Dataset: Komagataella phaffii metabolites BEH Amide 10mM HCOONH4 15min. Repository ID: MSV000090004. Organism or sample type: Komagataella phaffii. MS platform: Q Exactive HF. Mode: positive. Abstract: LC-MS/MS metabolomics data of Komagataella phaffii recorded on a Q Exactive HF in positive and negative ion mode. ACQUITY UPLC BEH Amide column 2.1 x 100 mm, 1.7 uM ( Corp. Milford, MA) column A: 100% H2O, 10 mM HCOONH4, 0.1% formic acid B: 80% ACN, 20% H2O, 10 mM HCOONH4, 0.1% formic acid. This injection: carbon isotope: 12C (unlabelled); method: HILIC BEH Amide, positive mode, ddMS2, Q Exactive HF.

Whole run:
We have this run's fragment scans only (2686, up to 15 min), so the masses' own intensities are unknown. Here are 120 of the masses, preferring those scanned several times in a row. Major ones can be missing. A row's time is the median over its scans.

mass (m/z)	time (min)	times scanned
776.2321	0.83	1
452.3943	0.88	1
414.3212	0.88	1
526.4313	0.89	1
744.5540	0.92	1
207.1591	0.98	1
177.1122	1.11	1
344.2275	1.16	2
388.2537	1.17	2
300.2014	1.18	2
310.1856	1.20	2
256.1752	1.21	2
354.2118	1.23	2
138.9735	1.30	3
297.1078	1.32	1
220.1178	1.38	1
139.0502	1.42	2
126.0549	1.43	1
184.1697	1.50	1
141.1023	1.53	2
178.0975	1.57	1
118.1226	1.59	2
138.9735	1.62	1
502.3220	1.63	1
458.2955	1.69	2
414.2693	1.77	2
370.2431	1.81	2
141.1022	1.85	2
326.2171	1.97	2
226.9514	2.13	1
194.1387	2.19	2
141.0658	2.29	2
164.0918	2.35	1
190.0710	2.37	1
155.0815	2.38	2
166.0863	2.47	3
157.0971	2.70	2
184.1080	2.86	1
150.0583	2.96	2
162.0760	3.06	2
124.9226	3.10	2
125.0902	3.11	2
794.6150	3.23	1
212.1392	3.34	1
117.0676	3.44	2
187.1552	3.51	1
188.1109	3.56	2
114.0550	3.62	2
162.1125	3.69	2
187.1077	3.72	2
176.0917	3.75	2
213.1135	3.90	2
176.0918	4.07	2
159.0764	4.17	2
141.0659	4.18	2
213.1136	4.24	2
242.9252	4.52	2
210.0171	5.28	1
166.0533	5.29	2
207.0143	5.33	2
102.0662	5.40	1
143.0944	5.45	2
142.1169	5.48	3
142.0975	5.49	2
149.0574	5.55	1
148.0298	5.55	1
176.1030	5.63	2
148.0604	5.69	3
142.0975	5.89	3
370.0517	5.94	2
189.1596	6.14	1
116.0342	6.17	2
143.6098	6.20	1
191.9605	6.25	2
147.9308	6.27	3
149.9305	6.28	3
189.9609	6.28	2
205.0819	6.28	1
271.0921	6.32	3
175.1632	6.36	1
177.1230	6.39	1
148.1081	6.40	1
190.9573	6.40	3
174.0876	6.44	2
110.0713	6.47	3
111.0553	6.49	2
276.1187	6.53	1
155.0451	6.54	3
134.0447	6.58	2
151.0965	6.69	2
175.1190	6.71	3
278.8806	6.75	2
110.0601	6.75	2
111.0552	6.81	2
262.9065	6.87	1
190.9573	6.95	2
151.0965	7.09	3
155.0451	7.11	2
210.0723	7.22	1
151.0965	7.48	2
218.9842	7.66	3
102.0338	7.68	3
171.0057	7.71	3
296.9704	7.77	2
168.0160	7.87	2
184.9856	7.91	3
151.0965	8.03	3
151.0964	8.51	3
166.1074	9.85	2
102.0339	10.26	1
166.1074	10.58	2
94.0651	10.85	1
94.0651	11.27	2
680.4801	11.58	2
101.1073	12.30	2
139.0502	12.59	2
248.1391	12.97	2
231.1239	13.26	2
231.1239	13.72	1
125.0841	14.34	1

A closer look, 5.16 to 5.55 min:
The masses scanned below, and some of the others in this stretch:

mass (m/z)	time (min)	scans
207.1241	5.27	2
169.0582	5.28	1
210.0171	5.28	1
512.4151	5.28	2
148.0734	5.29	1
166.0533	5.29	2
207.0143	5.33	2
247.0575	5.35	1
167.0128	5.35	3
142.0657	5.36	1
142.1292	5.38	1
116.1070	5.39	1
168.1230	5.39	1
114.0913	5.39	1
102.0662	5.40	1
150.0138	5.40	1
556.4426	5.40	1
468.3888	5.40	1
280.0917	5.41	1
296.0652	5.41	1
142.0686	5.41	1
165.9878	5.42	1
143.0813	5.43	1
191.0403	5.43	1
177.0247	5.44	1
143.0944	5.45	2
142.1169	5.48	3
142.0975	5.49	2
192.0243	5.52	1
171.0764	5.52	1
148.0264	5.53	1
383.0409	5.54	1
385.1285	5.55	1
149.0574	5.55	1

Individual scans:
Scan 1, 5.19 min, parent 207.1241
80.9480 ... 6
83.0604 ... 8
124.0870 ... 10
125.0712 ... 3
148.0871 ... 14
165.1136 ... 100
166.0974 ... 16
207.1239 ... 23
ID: Ion C10H15N4O+, likely [M+H]+ of C10H14N4O; structure open.
Peak formulas, by exact mass: 207.1239 C10H15N4O+ (precursor); 166.0974 C8H12N3O+; 165.1136 C8H13N4+; 148.0871 C8H10N3+; 124.0870 C6H10N3+; 83.0604 C4H7N2+

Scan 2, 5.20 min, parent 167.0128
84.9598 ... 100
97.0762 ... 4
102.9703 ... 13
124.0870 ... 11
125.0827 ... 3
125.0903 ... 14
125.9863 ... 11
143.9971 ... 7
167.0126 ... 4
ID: Reads as inorganic or metal-containing ion.

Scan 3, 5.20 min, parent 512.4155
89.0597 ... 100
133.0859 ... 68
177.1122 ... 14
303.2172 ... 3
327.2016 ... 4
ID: Ion C26H58NO8+, likely [M+NH4]+ of C26H54O8; structure open.
Peak formulas, by exact mass: 327.2016 C14H31O8+; 177.1122 C8H17O4+; 133.0859 C6H13O3+; 89.0597 C4H9O2+

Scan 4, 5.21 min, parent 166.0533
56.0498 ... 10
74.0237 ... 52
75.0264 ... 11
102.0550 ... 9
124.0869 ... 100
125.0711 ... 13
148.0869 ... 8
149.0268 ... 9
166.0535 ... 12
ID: The ion is C5H12NO3S+.

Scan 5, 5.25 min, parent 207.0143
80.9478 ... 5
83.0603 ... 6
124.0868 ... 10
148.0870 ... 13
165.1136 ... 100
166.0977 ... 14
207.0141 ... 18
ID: The ion is C5H9KN2NaO3+. This ion alone may not settle the call. Some main peaks are unassigned, so the spectrum may be mixed.

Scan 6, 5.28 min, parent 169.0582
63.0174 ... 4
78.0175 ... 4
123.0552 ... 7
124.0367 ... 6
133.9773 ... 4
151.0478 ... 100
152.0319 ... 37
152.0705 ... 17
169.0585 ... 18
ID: [M+Na]+ of C5H10N2O3: Glutamine, NC(=O)CCC(N)C(=O)O. Class: Carboxylic acids and derivatives.
Peak formulas, by exact mass: 169.0585 C5H10N2NaO3+ (precursor); 152.0319 C5H7NNaO3+; 151.0478 C5H8N2NaO2+; 124.0367 C4H7NNaO2+
Structure candidates for C5H10N2O3 [M+Na]+, most likely first: Glutamine, NC(=O)CCC(N)C(=O)O 0.92; not listed 0.08

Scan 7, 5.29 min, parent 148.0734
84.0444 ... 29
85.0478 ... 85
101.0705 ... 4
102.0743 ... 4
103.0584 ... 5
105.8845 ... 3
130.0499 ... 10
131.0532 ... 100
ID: Small ions: 84.0444 C4H6NO+.

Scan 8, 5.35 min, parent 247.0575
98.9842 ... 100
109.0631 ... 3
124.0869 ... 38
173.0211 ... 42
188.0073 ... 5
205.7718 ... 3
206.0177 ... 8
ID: Tentatively glycero-3-phospho-(1'-glycerol), O=P(O)(OCC(O)CO)OCC(O)CO (C6H15O8P, [M+H]+).
Peak formulas, by exact mass: 173.0211 C3H10O6P+; 98.9842 H4O4P+
Structure candidates for C6H15O8P [M+H]+, most likely first: glycero-3-phospho-(1'-glycerol), O=P(O)(OCC(O)CO)OCC(O)CO 0.70; O=P(O)(OCC(O)CO)OC(CO)CO 0.04; not listed 0.26

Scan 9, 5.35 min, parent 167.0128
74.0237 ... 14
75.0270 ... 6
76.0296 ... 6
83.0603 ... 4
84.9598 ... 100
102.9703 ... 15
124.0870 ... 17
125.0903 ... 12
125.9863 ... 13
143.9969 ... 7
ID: Reads as calcium adduct ion (CaC5H7N2O2+).

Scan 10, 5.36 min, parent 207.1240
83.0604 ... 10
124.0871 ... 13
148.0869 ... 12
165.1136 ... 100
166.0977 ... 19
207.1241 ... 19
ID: Ion C10H15N4O+, likely [M+H]+ of C10H14N4O; structure open.
Peak formulas, by exact mass: 207.1241 C10H15N4O+ (precursor); 166.0977 C8H12N3O+; 165.1136 C8H13N4+; 148.0869 C8H10N3+; 124.0871 C6H10N3+; 83.0604 C4H7N2+

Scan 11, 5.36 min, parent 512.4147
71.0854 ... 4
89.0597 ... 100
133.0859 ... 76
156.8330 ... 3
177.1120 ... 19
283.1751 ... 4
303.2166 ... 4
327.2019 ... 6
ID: Ion C26H58NO8+, likely [M+NH4]+ of C26H54O8; structure open.
Peak formulas, by exact mass: 327.2019 C14H31O8+; 177.1120 C8H17O4+; 133.0859 C6H13O3+; 89.0597 C4H9O2+
Structure candidates for C26H54O8 [M+NH4]+, most likely first: Dodecylheptaglycol, CCCCCCCCCCCCOCCOCCOCCOCCOCCOCCOCCO 0.16; CCCCCCCCCCC(C)OCCOCCOCCOCCOCCOCCOCCO (in silico) 0.04; not listed 0.80

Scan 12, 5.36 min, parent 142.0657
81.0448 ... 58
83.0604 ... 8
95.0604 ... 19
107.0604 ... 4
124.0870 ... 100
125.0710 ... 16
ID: Not annotated.

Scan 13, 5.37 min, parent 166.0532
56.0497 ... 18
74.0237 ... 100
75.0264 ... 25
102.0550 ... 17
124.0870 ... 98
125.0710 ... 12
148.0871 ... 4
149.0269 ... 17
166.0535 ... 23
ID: Tentatively Methionine sulfoxide, C[S+]([O-])CCC(N)C(=O)O (C5H11NO3S, [M+H]+). Class: Carboxylic acids and derivatives.
Peak formulas, by exact mass: 166.0535 C5H12NO3S+ (precursor); 149.0269 C5H9O3S+; 102.0550 C4H8NO2+; 74.0237 C2H4NO2+; 56.0497 C3H6N+
Structure candidates for C5H11NO3S [M+H]+, most likely first: Methionine sulfoxide, C[S+]([O-])CCC(N)C(=O)O 0.65; not listed 0.35

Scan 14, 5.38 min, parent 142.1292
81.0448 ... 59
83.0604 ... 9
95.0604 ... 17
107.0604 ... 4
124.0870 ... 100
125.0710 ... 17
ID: Unassigned.

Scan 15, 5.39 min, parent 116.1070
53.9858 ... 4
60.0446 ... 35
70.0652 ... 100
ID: The ion is C6H14NO+.
Peak formulas, by exact mass: 70.0652 C4H8N+; 60.0446 C2H6NO+

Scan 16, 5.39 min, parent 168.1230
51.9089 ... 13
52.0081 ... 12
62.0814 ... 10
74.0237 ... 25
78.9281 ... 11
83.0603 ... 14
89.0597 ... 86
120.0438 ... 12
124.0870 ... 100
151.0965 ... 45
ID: Best ion formula, uncertain: C6H18NO4+.

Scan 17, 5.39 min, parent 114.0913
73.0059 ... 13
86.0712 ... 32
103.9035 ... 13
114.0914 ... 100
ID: Best ion formula, uncertain: C6H12NO+.

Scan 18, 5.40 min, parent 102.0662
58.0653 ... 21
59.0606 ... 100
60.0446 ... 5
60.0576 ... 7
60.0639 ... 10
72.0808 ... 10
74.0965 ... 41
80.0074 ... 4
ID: Ion C3H8N3O+, likely [M+H]+ of C3H7N3O; structure open.
Peak formulas, by exact mass: 60.0446 C2H6NO+; 59.0606 C2H7N2+

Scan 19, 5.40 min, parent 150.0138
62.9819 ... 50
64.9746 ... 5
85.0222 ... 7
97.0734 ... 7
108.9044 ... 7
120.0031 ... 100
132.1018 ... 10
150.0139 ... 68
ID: Losses from the precursor: CH2O to 120.0031.

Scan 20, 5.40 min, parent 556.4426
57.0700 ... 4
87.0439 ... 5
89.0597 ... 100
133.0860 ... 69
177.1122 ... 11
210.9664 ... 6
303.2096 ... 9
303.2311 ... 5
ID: [M+NH4]+ of C28H58O9; a weak lead is Octaethylene glycol monododecyl ether, CCCCCCCCCCCCOCCOCCOCCOCCOCCOCCOCCOCCO or something close to it. Class: Organooxygen compounds.
Peak formulas, by exact mass: 303.2311 C20H31O2+; 177.1122 C8H17O4+; 133.0860 C6H13O3+; 89.0597 C4H9O2+; 87.0439 C4H7O2+
Structure candidates for C28H58O9 [M+NH4]+, most likely first: Octaethylene glycol monododecyl ether, CCCCCCCCCCCCOCCOCCOCCOCCOCCOCCOCCOCCO 0.40; not listed 0.60

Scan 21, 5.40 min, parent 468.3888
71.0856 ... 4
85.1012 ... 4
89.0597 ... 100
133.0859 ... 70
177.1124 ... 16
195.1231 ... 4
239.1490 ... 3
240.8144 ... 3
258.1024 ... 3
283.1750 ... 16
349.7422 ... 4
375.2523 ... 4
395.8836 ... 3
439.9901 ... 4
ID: Ion C24H54NO7+, likely [M+NH4]+ of C24H50O7; structure open.
Peak formulas, by exact mass: 283.1750 C12H27O7+; 85.1012 C6H13+
Structure candidates for C24H50O7 [M+NH4]+, most likely first: Hexaethylene glycol monododecyl ether, CCCCCCCCCCCCOCCOCCOCCOCCOCCOCCO 0.21; CCCCCCCCCCC(C)OCCOCCOCCOCCOCCOCCO (in silico) 0.05; not listed 0.74

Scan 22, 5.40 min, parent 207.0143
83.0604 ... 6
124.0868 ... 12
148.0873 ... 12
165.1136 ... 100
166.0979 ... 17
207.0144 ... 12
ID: No annotation.

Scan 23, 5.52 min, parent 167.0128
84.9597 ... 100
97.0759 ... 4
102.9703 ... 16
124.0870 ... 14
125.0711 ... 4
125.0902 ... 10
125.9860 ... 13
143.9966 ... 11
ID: Reads as calcium adduct ion (CaC5H7N2O2+).

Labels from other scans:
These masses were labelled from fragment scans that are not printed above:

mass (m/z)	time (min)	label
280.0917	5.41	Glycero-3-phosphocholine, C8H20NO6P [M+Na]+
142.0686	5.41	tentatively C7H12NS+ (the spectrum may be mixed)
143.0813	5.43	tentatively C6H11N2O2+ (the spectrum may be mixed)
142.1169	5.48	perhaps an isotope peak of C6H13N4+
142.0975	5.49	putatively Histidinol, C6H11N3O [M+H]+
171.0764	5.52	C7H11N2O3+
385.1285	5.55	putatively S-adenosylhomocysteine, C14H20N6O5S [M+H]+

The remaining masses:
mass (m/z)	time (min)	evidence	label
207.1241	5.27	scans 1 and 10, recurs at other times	probably C10H14N4O [M+H]+ (perhaps background, or a peak's tail)
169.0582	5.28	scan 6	Glutamine, C5H10N2O3 [M+Na]+
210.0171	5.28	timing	probably [M+2Na-H]+ of the molecule that gives 166.0533 (tentatively Methionine sulfoxide)
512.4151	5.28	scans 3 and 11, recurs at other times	probably C26H54O8 [M+NH4]+ (perhaps background, or a peak's tail)
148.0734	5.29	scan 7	unassigned
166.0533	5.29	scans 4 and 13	tentatively Methionine sulfoxide, C5H11NO3S [M+H]+
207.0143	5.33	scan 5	probably C5H9KN2NaO3+ (the spectrum may be mixed)
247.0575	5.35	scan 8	tentatively glycero-3-phospho-(1'-glycerol), C6H15O8P [M+H]+
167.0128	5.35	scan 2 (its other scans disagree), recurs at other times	probably an inorganic or metal-containing ion (perhaps background, or a peak's tail)
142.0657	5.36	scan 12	unassigned
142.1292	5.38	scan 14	unassigned
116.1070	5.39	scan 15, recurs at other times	C6H14NO+ (perhaps background, or a peak's tail)
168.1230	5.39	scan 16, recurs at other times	tentatively C6H18NO4+ (perhaps background, or a peak's tail)
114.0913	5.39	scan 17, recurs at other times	tentatively C6H12NO+ (perhaps background, or a peak's tail)
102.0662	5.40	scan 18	probably C3H7N3O [M+H]+
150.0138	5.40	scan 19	unassigned
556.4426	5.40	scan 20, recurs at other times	tentatively Octaethylene glycol monododecyl ether or an isomer, C28H58O9 [M+NH4]+, usually a lab contaminant (perhaps background, or a peak's tail)
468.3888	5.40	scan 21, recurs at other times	probably C24H50O7 [M+NH4]+ (perhaps background, or a peak's tail)
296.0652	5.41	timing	probably [M+K]+ of the molecule that gives 280.0917 (Glycero-3-phosphocholine)
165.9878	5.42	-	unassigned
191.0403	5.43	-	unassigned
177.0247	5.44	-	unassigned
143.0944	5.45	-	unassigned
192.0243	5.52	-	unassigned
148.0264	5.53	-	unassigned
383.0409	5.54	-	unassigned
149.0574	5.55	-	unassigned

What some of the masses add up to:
- At 5.29 min, 2 masses probably come from one molecule, tentatively Methionine sulfoxide (C5H11NO3S): 166.0533 [M+H]+ and 210.0171 [M+2Na-H]+.
- At 5.41 min, 2 masses probably come from one molecule, Glycero-3-phosphocholine (C8H20NO6P): 280.0917 [M+Na]+ and 296.0652 [M+K]+.